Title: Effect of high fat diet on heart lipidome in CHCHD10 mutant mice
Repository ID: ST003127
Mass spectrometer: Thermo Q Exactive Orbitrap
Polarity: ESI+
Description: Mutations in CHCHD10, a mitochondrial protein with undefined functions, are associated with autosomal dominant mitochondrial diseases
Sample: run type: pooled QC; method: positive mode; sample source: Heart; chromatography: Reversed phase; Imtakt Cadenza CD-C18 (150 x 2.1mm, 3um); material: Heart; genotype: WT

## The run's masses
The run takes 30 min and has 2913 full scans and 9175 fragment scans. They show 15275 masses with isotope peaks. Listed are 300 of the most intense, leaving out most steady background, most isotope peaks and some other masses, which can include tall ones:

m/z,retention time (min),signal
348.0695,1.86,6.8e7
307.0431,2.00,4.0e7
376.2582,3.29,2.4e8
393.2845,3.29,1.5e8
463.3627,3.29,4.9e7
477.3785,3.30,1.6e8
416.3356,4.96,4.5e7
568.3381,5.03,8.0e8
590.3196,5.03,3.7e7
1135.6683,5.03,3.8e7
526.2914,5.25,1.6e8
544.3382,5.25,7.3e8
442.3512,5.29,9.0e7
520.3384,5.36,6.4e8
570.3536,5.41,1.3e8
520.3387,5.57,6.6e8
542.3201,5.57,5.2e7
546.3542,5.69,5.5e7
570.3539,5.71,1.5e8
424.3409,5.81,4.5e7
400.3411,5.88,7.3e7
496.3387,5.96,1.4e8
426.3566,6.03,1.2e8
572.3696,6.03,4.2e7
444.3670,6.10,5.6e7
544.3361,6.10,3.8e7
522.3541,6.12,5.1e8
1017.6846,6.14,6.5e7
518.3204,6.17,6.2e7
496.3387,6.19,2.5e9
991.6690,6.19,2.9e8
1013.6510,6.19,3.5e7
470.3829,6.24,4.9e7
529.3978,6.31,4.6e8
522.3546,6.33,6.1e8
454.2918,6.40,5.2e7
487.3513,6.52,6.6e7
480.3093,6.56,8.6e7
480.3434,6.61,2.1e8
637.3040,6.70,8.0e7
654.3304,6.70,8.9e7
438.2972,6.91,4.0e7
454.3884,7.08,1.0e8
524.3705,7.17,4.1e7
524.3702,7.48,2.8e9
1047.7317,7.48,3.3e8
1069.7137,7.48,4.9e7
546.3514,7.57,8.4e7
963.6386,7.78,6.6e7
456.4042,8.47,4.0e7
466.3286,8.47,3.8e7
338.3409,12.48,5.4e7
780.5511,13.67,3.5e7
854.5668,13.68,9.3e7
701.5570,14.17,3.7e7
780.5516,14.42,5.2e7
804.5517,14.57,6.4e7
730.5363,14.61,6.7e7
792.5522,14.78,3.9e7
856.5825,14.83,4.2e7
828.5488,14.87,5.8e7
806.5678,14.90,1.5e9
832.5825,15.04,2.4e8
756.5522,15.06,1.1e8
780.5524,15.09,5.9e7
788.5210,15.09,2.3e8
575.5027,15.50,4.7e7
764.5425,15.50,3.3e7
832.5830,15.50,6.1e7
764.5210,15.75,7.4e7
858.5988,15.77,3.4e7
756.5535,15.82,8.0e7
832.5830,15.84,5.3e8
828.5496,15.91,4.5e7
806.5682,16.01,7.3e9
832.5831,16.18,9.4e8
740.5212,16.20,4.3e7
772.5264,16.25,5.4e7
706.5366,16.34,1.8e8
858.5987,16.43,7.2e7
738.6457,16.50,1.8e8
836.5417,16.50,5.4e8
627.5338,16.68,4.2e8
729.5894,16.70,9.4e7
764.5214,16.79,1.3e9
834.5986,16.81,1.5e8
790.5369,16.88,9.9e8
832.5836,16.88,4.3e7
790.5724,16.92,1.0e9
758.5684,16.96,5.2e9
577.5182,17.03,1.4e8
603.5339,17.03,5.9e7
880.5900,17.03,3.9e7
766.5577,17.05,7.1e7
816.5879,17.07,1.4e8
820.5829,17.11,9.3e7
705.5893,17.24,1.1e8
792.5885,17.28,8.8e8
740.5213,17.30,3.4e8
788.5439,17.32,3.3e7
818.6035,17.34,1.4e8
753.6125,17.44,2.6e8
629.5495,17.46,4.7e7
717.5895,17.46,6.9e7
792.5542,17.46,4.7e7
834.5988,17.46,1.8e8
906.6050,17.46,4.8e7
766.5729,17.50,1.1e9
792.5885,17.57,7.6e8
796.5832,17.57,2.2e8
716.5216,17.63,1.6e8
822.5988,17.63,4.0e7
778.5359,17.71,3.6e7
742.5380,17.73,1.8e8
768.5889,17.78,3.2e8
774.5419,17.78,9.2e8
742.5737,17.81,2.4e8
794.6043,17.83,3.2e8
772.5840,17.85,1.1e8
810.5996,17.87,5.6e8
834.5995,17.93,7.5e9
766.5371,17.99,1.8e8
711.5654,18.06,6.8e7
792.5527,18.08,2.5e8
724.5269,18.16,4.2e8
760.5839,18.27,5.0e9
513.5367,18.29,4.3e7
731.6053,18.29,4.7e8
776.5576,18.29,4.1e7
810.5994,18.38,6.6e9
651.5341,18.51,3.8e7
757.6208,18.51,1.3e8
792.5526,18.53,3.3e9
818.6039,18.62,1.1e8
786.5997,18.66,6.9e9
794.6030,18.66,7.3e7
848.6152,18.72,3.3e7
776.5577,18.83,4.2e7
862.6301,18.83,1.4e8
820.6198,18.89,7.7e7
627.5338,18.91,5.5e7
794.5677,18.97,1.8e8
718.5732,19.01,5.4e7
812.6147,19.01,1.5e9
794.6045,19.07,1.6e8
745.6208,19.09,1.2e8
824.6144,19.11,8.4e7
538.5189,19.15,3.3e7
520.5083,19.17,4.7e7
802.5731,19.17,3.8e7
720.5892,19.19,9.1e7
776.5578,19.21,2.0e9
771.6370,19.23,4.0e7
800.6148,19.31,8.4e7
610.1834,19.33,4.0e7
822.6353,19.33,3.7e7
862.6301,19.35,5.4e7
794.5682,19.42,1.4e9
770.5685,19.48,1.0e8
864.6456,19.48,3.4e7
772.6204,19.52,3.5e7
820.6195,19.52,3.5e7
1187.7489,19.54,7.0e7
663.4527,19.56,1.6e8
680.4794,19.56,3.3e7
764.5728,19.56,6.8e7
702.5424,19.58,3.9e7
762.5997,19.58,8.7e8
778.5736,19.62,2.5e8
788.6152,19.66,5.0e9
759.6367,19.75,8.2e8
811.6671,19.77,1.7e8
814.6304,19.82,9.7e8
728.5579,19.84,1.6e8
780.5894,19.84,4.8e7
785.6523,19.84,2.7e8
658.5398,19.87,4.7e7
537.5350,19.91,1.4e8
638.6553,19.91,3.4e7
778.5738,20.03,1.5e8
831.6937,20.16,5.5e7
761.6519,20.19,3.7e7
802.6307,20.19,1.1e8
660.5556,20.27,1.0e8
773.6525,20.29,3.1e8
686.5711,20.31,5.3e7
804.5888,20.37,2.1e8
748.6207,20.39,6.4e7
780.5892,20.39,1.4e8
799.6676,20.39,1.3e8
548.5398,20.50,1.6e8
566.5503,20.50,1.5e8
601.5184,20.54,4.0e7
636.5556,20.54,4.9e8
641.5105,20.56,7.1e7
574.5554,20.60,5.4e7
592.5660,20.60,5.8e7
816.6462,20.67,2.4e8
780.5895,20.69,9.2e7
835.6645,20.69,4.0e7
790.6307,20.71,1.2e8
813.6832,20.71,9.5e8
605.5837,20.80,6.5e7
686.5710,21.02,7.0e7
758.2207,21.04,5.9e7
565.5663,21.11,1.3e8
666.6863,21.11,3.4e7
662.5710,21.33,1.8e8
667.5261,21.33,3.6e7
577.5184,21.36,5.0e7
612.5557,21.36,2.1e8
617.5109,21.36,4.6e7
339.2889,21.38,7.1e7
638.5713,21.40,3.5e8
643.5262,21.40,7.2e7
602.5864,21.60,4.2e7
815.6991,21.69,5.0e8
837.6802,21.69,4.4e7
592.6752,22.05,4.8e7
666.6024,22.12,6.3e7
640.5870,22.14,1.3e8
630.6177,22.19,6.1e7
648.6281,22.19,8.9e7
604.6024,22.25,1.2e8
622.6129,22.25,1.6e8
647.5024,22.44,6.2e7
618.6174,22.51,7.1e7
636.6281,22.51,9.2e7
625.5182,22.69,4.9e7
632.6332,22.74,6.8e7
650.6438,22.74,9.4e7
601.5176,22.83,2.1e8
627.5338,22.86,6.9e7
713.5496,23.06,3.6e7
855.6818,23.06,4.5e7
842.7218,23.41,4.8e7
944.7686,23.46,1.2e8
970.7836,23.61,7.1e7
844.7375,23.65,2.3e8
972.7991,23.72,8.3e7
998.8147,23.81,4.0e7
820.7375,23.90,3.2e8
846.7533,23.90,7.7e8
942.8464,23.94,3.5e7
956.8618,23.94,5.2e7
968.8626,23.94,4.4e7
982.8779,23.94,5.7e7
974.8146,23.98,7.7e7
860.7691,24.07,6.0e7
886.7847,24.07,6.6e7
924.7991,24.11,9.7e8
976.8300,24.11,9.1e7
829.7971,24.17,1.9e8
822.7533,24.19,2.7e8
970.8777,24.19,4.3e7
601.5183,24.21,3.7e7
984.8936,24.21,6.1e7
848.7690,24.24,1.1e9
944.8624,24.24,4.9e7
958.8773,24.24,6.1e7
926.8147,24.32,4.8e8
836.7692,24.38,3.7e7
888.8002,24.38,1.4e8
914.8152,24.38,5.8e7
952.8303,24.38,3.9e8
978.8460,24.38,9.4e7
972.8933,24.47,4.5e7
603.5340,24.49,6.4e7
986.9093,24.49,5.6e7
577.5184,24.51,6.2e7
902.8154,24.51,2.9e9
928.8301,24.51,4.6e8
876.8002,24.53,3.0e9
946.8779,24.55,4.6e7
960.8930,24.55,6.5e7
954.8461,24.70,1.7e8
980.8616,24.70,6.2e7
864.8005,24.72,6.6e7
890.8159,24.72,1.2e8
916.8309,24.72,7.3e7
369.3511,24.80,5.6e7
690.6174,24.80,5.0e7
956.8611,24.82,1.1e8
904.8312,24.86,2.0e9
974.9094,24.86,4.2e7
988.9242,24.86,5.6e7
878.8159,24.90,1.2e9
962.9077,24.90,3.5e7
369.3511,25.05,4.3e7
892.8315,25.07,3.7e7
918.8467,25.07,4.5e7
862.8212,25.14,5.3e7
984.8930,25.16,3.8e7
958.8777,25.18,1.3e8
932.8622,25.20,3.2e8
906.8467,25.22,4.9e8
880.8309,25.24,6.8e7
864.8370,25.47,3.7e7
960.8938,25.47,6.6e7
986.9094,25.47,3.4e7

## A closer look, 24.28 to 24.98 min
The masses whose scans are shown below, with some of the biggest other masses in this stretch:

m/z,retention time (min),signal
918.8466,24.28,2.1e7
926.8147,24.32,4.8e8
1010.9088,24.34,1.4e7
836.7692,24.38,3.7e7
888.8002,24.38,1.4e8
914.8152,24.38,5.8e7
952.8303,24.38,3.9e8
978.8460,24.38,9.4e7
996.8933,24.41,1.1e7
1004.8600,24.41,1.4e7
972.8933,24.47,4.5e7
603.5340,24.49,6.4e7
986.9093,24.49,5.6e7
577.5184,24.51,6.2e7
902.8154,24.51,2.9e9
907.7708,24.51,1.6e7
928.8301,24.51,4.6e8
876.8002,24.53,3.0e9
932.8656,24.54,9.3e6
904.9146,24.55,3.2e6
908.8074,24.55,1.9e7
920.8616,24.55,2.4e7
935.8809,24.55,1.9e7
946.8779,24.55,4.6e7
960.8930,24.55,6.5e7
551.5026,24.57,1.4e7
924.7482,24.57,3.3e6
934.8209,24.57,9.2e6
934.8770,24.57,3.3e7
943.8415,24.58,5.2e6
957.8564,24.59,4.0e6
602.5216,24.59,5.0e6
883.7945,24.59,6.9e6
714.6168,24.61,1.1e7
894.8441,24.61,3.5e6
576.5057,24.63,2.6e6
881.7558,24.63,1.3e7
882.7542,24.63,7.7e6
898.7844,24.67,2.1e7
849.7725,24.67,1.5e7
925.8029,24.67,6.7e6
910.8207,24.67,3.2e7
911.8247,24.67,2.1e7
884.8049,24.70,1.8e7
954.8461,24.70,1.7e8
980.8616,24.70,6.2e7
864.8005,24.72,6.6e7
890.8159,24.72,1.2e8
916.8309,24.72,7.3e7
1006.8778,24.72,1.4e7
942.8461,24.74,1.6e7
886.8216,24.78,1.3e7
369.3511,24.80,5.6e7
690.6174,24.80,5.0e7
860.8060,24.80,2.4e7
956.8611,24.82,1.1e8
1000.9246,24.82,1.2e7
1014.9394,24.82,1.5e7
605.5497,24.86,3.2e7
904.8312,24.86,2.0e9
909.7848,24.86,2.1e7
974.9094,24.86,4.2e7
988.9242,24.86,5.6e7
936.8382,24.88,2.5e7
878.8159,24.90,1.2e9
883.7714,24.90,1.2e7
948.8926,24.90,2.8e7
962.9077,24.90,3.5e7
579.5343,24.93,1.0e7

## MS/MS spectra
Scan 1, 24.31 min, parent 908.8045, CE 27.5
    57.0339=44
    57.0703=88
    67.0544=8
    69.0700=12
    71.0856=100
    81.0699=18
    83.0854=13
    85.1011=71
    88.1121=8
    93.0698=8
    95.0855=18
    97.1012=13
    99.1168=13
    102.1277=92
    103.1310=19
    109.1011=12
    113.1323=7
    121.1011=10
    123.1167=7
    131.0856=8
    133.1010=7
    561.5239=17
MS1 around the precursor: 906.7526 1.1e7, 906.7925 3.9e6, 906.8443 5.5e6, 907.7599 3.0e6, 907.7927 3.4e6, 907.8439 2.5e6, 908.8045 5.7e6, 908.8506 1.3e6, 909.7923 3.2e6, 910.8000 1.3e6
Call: Ion formula probably C59H106NO5+.
Peak assignments: 561.5239 C37H69O3+; 133.1010 C10H13+; 131.0856 C10H11+; 123.1167 C9H15+; 121.1011 C9H13+; 113.1323 C8H17+; 109.1011 C8H13+; 99.1168 C7H15+; 97.1012 C7H13+; 95.0855 C7H11+; 93.0698 C7H9+; 85.1011 C6H13+; 83.0854 C6H11+; 81.0699 C6H9+; 71.0856 C5H11+; 69.0700 C5H9+; 67.0544 C5H7+; 57.0703 C4H9+; 57.0339 C3H5O+

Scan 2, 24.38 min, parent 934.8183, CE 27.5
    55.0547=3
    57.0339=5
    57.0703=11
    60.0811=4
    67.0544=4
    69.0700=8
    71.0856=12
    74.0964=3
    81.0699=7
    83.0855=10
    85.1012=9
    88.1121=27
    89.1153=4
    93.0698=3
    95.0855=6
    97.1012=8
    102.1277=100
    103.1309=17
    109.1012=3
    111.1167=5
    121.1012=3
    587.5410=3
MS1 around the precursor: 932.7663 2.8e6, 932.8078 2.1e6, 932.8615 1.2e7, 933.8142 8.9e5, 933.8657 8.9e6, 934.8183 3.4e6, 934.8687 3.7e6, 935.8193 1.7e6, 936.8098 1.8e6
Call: Ion formula probably C61H108NO5+. The spectrum may be mixed.
Peak assignments: 111.1167 C8H15+; 97.1012 C7H13+; 95.0855 C7H11+; 85.1012 C6H13+; 83.0855 C6H11+; 81.0699 C6H9+; 71.0856 C5H11+; 69.0700 C5H9+; 57.0703 C4H9+; 57.0339 C3H5O+

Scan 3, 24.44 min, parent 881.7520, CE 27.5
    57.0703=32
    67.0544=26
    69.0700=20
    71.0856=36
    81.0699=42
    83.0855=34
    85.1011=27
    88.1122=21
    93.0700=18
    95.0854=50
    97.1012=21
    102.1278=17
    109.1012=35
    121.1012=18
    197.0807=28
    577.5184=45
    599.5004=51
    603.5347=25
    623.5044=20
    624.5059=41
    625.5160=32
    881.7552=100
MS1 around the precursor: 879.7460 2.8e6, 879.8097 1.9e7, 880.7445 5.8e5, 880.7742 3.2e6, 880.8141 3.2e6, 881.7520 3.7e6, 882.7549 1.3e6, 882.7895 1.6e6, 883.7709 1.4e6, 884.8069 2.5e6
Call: Ion C55H102NaO6+, likely [M+Na]+ of C55H102O6; structure open.
Peak assignments: 881.7552 precursor; 625.5160 C39H70NaO4+; 624.5059 C39H69NaO4+•; 603.5347 C39H71O4+; 197.0807 C10H13O4+; 121.1012 C9H13+; 109.1012 C8H13+; 97.1012 C7H13+; 95.0854 C7H11+; 93.0700 C7H9+; 85.1011 C6H13+; 83.0855 C6H11+; 81.0699 C6H9+; 71.0856 C5H11+; 69.0700 C5H9+; 67.0544 C5H7+; 57.0703 C4H9+

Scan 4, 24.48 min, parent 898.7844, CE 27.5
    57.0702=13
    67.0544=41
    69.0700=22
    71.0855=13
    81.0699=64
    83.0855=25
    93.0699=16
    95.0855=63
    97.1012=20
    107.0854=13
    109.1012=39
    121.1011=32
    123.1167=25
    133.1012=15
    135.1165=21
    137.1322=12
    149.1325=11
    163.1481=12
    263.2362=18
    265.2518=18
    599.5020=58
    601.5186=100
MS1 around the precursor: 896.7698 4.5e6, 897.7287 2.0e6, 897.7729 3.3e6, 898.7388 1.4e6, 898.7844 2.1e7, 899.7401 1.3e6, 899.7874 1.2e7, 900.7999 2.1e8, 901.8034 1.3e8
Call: Ion formula probably C57H104NO6+.
Peak assignments: 601.5186 C39H69O4+; 599.5020 C39H67O4+; 265.2518 C18H33O+; 263.2362 C18H31O+; 163.1481 C12H19+; 149.1325 C11H17+; 137.1322 C10H17+; 135.1165 C10H15+; 133.1012 C10H13+; 123.1167 C9H15+; 121.1011 C9H13+; 109.1012 C8H13+; 107.0854 C8H11+; 97.1012 C7H13+; 95.0855 C7H11+; 93.0699 C7H9+; 83.0855 C6H11+; 81.0699 C6H9+; 71.0855 C5H11+; 69.0700 C5H9+; 67.0544 C5H7+; 57.0702 C4H9+

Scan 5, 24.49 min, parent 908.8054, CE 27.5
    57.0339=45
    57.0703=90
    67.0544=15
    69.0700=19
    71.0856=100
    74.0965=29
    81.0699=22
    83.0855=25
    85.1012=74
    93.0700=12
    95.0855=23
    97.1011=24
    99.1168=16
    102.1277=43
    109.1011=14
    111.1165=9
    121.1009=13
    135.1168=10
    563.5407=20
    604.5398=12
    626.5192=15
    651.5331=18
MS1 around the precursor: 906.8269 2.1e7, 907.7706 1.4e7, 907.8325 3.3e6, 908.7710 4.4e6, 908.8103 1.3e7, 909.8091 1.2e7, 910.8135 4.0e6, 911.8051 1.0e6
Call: The ion is C59H106NO5+. A better scan would help confirm this.
Peak assignments: 651.5331 C43H71O4+; 604.5398 C39H72O4+•; 563.5407 C37H71O3+; 135.1168 C10H15+; 121.1009 C9H13+; 111.1165 C8H15+; 109.1011 C8H13+; 99.1168 C7H15+; 97.1011 C7H13+; 95.0855 C7H11+; 93.0700 C7H9+; 85.1012 C6H13+; 83.0855 C6H11+; 81.0699 C6H9+; 71.0856 C5H11+; 69.0700 C5H9+; 67.0544 C5H7+; 57.0703 C4H9+; 57.0339 C3H5O+

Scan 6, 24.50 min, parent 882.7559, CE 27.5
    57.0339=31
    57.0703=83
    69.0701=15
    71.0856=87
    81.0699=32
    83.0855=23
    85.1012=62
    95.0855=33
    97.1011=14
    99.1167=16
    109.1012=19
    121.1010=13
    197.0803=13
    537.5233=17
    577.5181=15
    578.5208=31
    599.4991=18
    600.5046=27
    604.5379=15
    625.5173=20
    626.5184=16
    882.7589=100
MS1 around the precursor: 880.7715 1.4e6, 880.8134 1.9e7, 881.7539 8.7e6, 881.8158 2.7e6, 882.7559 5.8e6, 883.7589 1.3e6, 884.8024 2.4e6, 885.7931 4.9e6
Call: Ion formula probably C55H102NaO6+.

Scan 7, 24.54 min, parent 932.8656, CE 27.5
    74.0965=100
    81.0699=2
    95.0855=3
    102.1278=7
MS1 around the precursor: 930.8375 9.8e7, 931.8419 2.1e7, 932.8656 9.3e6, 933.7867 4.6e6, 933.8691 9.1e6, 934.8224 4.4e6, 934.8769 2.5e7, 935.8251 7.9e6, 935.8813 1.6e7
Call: The ion is C59H114NO6+.

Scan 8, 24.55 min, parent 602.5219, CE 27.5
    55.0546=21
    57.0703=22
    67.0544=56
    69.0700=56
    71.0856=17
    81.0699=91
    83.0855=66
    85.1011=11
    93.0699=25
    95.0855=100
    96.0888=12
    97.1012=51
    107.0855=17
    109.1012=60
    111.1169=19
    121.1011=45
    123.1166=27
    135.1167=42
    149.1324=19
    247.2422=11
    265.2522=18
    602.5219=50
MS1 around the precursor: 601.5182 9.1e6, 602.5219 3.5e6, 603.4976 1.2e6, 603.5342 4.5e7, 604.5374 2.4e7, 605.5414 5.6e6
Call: Low-mass fragments fit 149.1324 C11H17+, 135.1167 C10H15+, 123.1166 C9H15+, 121.1011 C9H13+, 111.1169 C8H15+, 109.1012 C8H13+, 107.0855 C8H11+, 97.1012 C7H13+, 95.0855 C7H11+, 93.0699 C7H9+, 85.1011 C6H13+, 83.0855 C6H11+, 81.0699 C6H9+, 71.0856 C5H11+, 69.0700 C5H9+, 67.0544 C5H7+, 57.0703 C4H9+, 55.0546 C4H7+.

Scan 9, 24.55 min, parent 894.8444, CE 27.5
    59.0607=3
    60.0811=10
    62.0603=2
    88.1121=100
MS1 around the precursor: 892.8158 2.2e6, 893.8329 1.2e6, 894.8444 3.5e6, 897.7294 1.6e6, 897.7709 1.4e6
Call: Ion formula probably C56H112NO6+.

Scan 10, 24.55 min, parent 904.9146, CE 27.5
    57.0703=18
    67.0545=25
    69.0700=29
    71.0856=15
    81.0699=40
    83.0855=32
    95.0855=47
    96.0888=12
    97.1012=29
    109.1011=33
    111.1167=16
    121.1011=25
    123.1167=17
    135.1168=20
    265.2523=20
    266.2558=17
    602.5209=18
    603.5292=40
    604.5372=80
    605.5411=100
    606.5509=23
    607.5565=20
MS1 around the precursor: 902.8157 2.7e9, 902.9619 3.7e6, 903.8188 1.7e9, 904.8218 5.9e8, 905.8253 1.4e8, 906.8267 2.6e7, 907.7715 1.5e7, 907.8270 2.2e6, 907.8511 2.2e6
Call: Low-mass fragments fit 135.1168 C10H15+, 123.1167 C9H15+, 121.1011 C9H13+, 111.1167 C8H15+, 109.1011 C8H13+, 97.1012 C7H13+, 95.0855 C7H11+, 83.0855 C6H11+, 81.0699 C6H9+, 71.0856 C5H11+, 69.0700 C5H9+, 67.0545 C5H7+, 57.0703 C4H9+. The spectrum may be mixed.

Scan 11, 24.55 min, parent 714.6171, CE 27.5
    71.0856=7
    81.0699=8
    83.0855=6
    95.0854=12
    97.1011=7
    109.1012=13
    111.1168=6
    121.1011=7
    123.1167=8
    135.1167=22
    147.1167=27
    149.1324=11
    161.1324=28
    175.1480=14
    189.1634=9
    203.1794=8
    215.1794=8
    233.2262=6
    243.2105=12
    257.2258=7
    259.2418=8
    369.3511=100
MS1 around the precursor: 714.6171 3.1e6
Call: Lipid: CE 22:6 (C49H76O2, [M+NH4]+).
Peak assignments: 369.3511 C27H45+; 259.2418 C19H31+; 257.2258 C19H29+; 243.2105 C18H27+; 233.2262 C17H29+; 215.1794 C16H23+; 203.1794 C15H23+; 189.1634 C14H21+; 175.1480 C13H19+; 161.1324 C12H17+; 149.1324 C11H17+; 147.1167 C11H15+; 135.1167 C10H15+; 123.1167 C9H15+; 121.1011 C9H13+; 111.1168 C8H15+; 109.1012 C8H13+; 97.1011 C7H13+; 95.0854 C7H11+; 83.0855 C6H11+; 81.0699 C6H9+; 71.0856 C5H11+

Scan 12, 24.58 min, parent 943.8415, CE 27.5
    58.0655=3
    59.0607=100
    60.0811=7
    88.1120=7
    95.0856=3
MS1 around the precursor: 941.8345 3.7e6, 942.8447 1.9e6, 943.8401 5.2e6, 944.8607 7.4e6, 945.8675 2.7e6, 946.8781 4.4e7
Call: The ion is C59H111N2O6+. Another ion of the same compound would help confirm this.
Peak assignments: 88.1120 C5H14N+; 60.0811 C3H10N+; 59.0607 C2H7N2+

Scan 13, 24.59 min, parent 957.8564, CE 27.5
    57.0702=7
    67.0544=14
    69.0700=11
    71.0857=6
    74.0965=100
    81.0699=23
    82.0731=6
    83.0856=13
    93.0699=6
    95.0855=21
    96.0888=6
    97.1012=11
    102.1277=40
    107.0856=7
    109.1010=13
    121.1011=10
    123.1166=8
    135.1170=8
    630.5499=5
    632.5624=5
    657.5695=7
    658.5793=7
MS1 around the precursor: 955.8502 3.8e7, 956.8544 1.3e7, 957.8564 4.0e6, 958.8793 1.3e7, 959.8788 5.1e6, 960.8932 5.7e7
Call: The ion is C60H113N2O6+. Another ion of the same compound would help confirm this.
Peak assignments: 632.5624 C40H74NO4+; 135.1170 C10H15+; 123.1166 C9H15+; 121.1011 C9H13+; 109.1010 C8H13+; 107.0856 C8H11+; 102.1277 C6H16N+; 97.1012 C7H13+; 95.0855 C7H11+; 93.0699 C7H9+; 83.0856 C6H11+; 81.0699 C6H9+; 74.0965 C4H12N+; 71.0857 C5H11+; 69.0700 C5H9+; 67.0544 C5H7+; 57.0702 C4H9+

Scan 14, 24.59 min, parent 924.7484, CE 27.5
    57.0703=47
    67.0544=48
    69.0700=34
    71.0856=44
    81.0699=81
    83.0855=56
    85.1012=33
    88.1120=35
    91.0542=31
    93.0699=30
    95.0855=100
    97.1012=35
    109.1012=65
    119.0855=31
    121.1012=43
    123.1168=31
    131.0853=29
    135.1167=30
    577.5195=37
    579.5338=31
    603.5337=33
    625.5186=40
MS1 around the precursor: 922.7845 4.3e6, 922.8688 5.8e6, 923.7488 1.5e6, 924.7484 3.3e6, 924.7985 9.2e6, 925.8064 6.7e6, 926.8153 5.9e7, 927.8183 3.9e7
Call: Low-mass fragments fit 135.1167 C10H15+, 131.0853 C10H11+, 123.1168 C9H15+, 121.1012 C9H13+, 119.0855 C9H11+, 109.1012 C8H13+, 97.1012 C7H13+, 95.0855 C7H11+, 93.0699 C7H9+, 91.0542 C7H7+, 88.1120 C5H14N+, 85.1012 C6H13+, 83.0855 C6H11+, 81.0699 C6H9+, 71.0856 C5H11+, 69.0700 C5H9+, 67.0544 C5H7+, 57.0703 C4H9+. Commonly read as 91.0542 (benzyl or tropylium), though other structures fit. The spectrum may be mixed.

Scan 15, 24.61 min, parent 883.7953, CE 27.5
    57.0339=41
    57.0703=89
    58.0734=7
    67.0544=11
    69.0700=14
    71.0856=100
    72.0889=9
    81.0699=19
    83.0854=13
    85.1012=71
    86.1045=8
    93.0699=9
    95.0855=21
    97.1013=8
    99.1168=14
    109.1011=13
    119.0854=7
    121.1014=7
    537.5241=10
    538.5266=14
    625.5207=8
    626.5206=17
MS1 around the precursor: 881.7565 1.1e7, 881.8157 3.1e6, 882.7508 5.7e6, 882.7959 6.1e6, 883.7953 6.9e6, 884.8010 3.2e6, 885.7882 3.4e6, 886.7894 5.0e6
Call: Low-mass fragments fit 121.1014 C9H13+, 119.0854 C9H11+, 109.1011 C8H13+, 99.1168 C7H15+, 97.1013 C7H13+, 95.0855 C7H11+, 93.0699 C7H9+, 85.1012 C6H13+, 83.0854 C6H11+, 81.0699 C6H9+, 71.0856 C5H11+, 69.0700 C5H9+, 67.0544 C5H7+, 57.0703 C4H9+, 57.0339 C3H5O+.

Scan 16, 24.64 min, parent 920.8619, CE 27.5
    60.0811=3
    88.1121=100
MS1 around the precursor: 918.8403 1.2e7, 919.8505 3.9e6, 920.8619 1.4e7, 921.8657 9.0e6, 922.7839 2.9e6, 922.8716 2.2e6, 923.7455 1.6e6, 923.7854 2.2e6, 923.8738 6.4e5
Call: The ion is C58H114NO6+.

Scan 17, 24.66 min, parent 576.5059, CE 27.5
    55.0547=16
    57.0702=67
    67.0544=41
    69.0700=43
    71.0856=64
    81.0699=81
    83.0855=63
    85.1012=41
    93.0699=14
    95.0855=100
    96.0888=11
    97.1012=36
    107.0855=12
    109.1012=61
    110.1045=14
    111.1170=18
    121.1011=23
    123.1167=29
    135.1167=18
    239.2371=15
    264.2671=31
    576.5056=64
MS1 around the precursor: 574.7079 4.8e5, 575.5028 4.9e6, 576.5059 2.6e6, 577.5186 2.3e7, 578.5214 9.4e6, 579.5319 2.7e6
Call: Low-mass fragments fit 135.1167 C10H15+, 123.1167 C9H15+, 121.1011 C9H13+, 111.1170 C8H15+, 109.1012 C8H13+, 107.0855 C8H11+, 97.1012 C7H13+, 95.0855 C7H11+, 93.0699 C7H9+, 85.1012 C6H13+, 83.0855 C6H11+, 81.0699 C6H9+, 71.0856 C5H11+, 69.0700 C5H9+, 67.0544 C5H7+, 57.0702 C4H9+, 55.0547 C4H7+.

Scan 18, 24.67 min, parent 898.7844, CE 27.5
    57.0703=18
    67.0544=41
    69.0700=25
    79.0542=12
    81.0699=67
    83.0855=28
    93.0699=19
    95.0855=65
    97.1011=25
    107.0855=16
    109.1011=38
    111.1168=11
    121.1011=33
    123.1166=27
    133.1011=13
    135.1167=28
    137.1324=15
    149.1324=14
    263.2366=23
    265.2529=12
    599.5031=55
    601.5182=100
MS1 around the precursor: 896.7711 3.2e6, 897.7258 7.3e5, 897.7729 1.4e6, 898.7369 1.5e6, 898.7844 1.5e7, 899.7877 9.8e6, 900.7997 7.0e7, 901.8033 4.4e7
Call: Ion formula probably C57H104NO6+.
Peak assignments: 601.5182 C39H69O4+; 599.5031 C39H67O4+; 265.2529 C18H33O+; 263.2366 C18H31O+; 149.1324 C11H17+; 137.1324 C10H17+; 135.1167 C10H15+; 133.1011 C10H13+; 123.1166 C9H15+; 121.1011 C9H13+; 111.1168 C8H15+; 109.1011 C8H13+; 107.0855 C8H11+; 97.1011 C7H13+; 95.0855 C7H11+; 93.0699 C7H9+; 83.0855 C6H11+; 81.0699 C6H9+; 79.0542 C6H7+; 69.0700 C5H9+; 67.0544 C5H7+; 57.0703 C4H9+

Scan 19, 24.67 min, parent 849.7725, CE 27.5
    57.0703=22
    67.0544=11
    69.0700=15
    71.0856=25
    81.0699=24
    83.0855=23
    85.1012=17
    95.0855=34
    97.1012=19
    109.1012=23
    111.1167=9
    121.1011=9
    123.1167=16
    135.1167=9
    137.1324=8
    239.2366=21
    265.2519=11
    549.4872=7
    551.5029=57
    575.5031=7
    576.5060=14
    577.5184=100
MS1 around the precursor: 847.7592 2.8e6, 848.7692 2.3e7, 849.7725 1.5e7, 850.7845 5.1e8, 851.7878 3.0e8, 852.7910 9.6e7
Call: Ion formula probably C53H102NO6+.

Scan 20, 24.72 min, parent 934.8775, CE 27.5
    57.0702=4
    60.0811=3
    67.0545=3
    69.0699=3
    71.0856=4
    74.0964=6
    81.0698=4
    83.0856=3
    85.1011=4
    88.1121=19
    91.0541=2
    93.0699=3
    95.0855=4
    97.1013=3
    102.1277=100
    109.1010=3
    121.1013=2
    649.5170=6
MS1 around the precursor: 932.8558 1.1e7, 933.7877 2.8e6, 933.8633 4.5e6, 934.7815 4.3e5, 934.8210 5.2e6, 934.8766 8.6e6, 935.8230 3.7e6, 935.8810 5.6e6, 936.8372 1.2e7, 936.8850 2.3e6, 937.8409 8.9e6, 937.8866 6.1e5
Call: Ion formula probably C59H116NO6+.
Peak assignments: 95.0855 C7H11+; 71.0856 C5H11+; 57.0702 C4H9+

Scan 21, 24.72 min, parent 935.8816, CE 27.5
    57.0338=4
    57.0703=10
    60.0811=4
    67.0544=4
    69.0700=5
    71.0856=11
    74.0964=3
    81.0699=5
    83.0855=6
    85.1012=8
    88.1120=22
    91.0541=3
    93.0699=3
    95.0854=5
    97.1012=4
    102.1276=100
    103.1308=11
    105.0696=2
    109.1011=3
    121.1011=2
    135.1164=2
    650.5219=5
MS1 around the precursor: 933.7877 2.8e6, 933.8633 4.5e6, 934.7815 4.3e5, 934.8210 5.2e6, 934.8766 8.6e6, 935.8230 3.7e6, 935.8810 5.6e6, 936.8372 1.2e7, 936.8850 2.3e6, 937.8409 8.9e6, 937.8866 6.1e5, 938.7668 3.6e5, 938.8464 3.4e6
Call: Low-mass fragments fit 102.1276 C6H16N+, 95.0854 C7H11+, 88.1120 C5H14N+, 85.1012 C6H13+, 83.0855 C6H11+, 81.0699 C6H9+, 71.0856 C5H11+, 69.0700 C5H9+, 57.0703 C4H9+.

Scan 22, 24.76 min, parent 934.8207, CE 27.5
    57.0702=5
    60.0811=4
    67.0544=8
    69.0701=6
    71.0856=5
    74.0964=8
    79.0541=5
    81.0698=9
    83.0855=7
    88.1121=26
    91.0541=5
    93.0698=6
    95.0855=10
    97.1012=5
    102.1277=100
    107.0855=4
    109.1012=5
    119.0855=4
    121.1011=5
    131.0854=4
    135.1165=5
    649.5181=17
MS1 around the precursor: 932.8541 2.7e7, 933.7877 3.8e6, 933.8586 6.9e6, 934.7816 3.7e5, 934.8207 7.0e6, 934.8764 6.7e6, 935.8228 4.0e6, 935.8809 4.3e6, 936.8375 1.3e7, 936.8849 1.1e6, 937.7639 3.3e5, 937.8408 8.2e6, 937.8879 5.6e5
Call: Ion formula probably C61H108NO5+. The spectrum may be mixed.
Peak assignments: 649.5181 C43H69O4+; 135.1165 C10H15+; 131.0854 C10H11+; 121.1011 C9H13+; 109.1012 C8H13+; 97.1012 C7H13+; 95.0855 C7H11+; 93.0698 C7H9+; 91.0541 C7H7+; 83.0855 C6H11+; 81.0698 C6H9+; 79.0541 C6H7+; 71.0856 C5H11+; 69.0701 C5H9+; 67.0544 C5H7+; 57.0702 C4H9+

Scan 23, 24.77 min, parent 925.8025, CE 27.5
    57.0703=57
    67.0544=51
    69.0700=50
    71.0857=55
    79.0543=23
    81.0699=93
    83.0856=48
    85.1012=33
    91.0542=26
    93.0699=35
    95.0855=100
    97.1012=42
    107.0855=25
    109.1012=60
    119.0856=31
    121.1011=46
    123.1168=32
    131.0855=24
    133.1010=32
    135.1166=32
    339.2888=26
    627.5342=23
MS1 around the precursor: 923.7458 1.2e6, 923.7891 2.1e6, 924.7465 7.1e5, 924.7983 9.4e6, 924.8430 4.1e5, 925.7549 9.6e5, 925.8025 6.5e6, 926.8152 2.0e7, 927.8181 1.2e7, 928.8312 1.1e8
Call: Ion formula probably C59H106NO6+.

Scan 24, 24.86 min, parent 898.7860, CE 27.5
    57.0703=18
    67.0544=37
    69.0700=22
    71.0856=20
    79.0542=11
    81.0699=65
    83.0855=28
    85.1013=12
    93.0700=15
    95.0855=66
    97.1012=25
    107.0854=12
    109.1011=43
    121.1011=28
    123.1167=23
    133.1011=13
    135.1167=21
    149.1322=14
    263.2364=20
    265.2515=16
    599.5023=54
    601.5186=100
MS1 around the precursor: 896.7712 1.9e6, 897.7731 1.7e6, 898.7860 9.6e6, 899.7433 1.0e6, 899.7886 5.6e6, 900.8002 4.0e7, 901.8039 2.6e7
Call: Ion formula probably C57H104NO6+.
Peak assignments: 601.5186 C39H69O4+; 599.5023 C39H67O4+; 265.2515 C18H33O+; 263.2364 C18H31O+; 149.1322 C11H17+; 135.1167 C10H15+; 133.1011 C10H13+; 123.1167 C9H15+; 121.1011 C9H13+; 109.1011 C8H13+; 107.0854 C8H11+; 97.1012 C7H13+; 95.0855 C7H11+; 93.0700 C7H9+; 85.1013 C6H13+; 83.0855 C6H11+; 81.0699 C6H9+; 79.0542 C6H7+; 71.0856 C5H11+; 69.0700 C5H9+; 67.0544 C5H7+; 57.0703 C4H9+

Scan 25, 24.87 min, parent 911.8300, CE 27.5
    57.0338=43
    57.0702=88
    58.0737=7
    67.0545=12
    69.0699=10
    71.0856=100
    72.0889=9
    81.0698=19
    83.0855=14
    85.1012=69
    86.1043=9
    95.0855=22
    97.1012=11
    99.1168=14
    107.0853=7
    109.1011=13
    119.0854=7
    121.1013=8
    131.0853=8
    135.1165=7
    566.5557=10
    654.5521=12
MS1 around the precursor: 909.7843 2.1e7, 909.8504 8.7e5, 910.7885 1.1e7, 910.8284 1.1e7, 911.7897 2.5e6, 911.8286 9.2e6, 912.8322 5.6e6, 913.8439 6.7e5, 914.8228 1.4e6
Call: Low-mass fragments fit 135.1165 C10H15+, 131.0853 C10H11+, 121.1013 C9H13+, 119.0854 C9H11+, 109.1011 C8H13+, 107.0853 C8H11+, 99.1168 C7H15+, 97.1012 C7H13+, 95.0855 C7H11+, 85.1012 C6H13+, 83.0855 C6H11+, 81.0698 C6H9+, 71.0856 C5H11+, 69.0699 C5H9+, 67.0545 C5H7+, 57.0702 C4H9+, 57.0338 C3H5O+.

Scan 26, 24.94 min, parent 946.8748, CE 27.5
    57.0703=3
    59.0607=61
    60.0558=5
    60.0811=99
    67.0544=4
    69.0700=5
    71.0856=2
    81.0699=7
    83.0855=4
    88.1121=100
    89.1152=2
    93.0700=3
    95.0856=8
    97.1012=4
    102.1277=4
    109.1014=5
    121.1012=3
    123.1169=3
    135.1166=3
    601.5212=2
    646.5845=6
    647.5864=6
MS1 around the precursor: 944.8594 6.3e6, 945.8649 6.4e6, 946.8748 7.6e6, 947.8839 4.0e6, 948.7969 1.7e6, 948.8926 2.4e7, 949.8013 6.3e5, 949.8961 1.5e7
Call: Ion formula probably C60H116NO6+. A better scan would help confirm this.
Peak assignments: 109.1014 C8H13+; 95.0856 C7H11+; 81.0699 C6H9+; 69.0700 C5H9+

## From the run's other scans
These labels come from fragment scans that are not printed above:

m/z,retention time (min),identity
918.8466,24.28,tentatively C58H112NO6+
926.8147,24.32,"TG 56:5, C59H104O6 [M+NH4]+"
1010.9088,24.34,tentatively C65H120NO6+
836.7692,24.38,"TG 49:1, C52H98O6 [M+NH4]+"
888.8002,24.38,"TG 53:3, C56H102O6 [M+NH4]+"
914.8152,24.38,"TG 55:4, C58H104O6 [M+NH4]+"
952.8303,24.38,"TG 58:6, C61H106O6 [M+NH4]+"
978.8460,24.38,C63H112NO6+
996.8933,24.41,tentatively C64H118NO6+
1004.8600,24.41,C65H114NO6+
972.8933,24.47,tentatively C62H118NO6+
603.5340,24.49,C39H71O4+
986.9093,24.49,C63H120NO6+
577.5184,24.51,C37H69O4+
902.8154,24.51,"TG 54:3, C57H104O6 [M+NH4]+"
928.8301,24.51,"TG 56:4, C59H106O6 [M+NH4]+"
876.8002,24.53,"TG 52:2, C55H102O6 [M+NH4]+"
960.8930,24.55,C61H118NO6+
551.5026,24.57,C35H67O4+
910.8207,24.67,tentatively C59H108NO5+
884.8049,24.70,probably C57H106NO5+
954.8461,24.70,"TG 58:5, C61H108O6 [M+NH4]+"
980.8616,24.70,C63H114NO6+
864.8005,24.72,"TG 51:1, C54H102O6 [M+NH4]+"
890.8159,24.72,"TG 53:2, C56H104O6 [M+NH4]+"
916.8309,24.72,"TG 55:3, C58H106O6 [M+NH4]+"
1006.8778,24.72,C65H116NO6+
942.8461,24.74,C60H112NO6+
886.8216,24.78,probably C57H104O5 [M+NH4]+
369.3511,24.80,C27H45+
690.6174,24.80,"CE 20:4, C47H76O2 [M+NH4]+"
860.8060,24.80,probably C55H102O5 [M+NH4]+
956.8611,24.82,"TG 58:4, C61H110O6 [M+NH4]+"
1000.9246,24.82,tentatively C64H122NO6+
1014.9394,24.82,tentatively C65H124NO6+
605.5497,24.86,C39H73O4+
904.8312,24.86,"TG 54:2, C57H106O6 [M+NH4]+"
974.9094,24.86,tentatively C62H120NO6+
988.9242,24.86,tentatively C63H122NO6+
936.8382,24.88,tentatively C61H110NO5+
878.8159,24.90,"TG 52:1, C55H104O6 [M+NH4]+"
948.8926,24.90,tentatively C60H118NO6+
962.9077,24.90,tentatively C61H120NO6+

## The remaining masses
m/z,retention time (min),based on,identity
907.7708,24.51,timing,probably [M+Na]+ of the molecule that gives 902.8154 (TG 54:3)
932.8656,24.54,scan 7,C59H114NO6+
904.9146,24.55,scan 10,not assigned
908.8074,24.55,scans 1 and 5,tentatively C59H106NO5+
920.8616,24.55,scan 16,C58H114NO6+
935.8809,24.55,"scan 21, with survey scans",probably an isotope peak of 934.8770
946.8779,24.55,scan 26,tentatively C60H116NO6+
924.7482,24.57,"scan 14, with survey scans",probably an isotope peak of 923.7443
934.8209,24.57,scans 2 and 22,tentatively C61H108NO5+ (the spectrum may be mixed)
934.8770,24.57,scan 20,tentatively C59H116NO6+
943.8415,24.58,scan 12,probably C59H111N2O6+
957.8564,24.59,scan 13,probably C60H113N2O6+
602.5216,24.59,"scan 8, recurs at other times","not assigned (perhaps background, or a peak's tail)"
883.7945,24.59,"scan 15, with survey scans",probably an isotope peak of 882.7952
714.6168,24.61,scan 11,"CE 22:6, C49H76O2 [M+NH4]+"
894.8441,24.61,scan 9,tentatively C56H112NO6+
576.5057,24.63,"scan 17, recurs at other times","not assigned (perhaps background, or a peak's tail)"
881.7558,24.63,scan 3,probably C55H102O6 [M+Na]+
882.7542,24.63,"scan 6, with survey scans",probably an isotope peak of 881.7558
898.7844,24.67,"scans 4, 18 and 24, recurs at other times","tentatively C57H104NO6+ (perhaps background, or a peak's tail)"
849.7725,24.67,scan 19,perhaps an isotope peak of C53H102NO6+
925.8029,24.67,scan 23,perhaps an isotope peak of C59H106NO6+
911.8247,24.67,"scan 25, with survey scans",probably an isotope peak of 910.8207
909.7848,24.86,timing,probably [M+Na]+ of the molecule that gives 904.8312 (TG 54:2)
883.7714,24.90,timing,probably [M+Na]+ of the molecule that gives 878.8159 (TG 52:1)
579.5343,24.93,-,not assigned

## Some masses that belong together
- At 24.51 min, 2 masses probably come from one molecule, TG 54:3 (C57H104O6): 902.8154 [M+NH4]+ and 907.7708 [M+Na]+.
- At 24.86 min, 2 masses probably come from one molecule, TG 54:2 (C57H106O6): 904.8312 [M+NH4]+ and 909.7848 [M+Na]+.
- At 24.90 min, 2 masses probably come from one molecule, TG 52:1 (C55H104O6): 878.8159 [M+NH4]+ and 883.7714 [M+Na]+.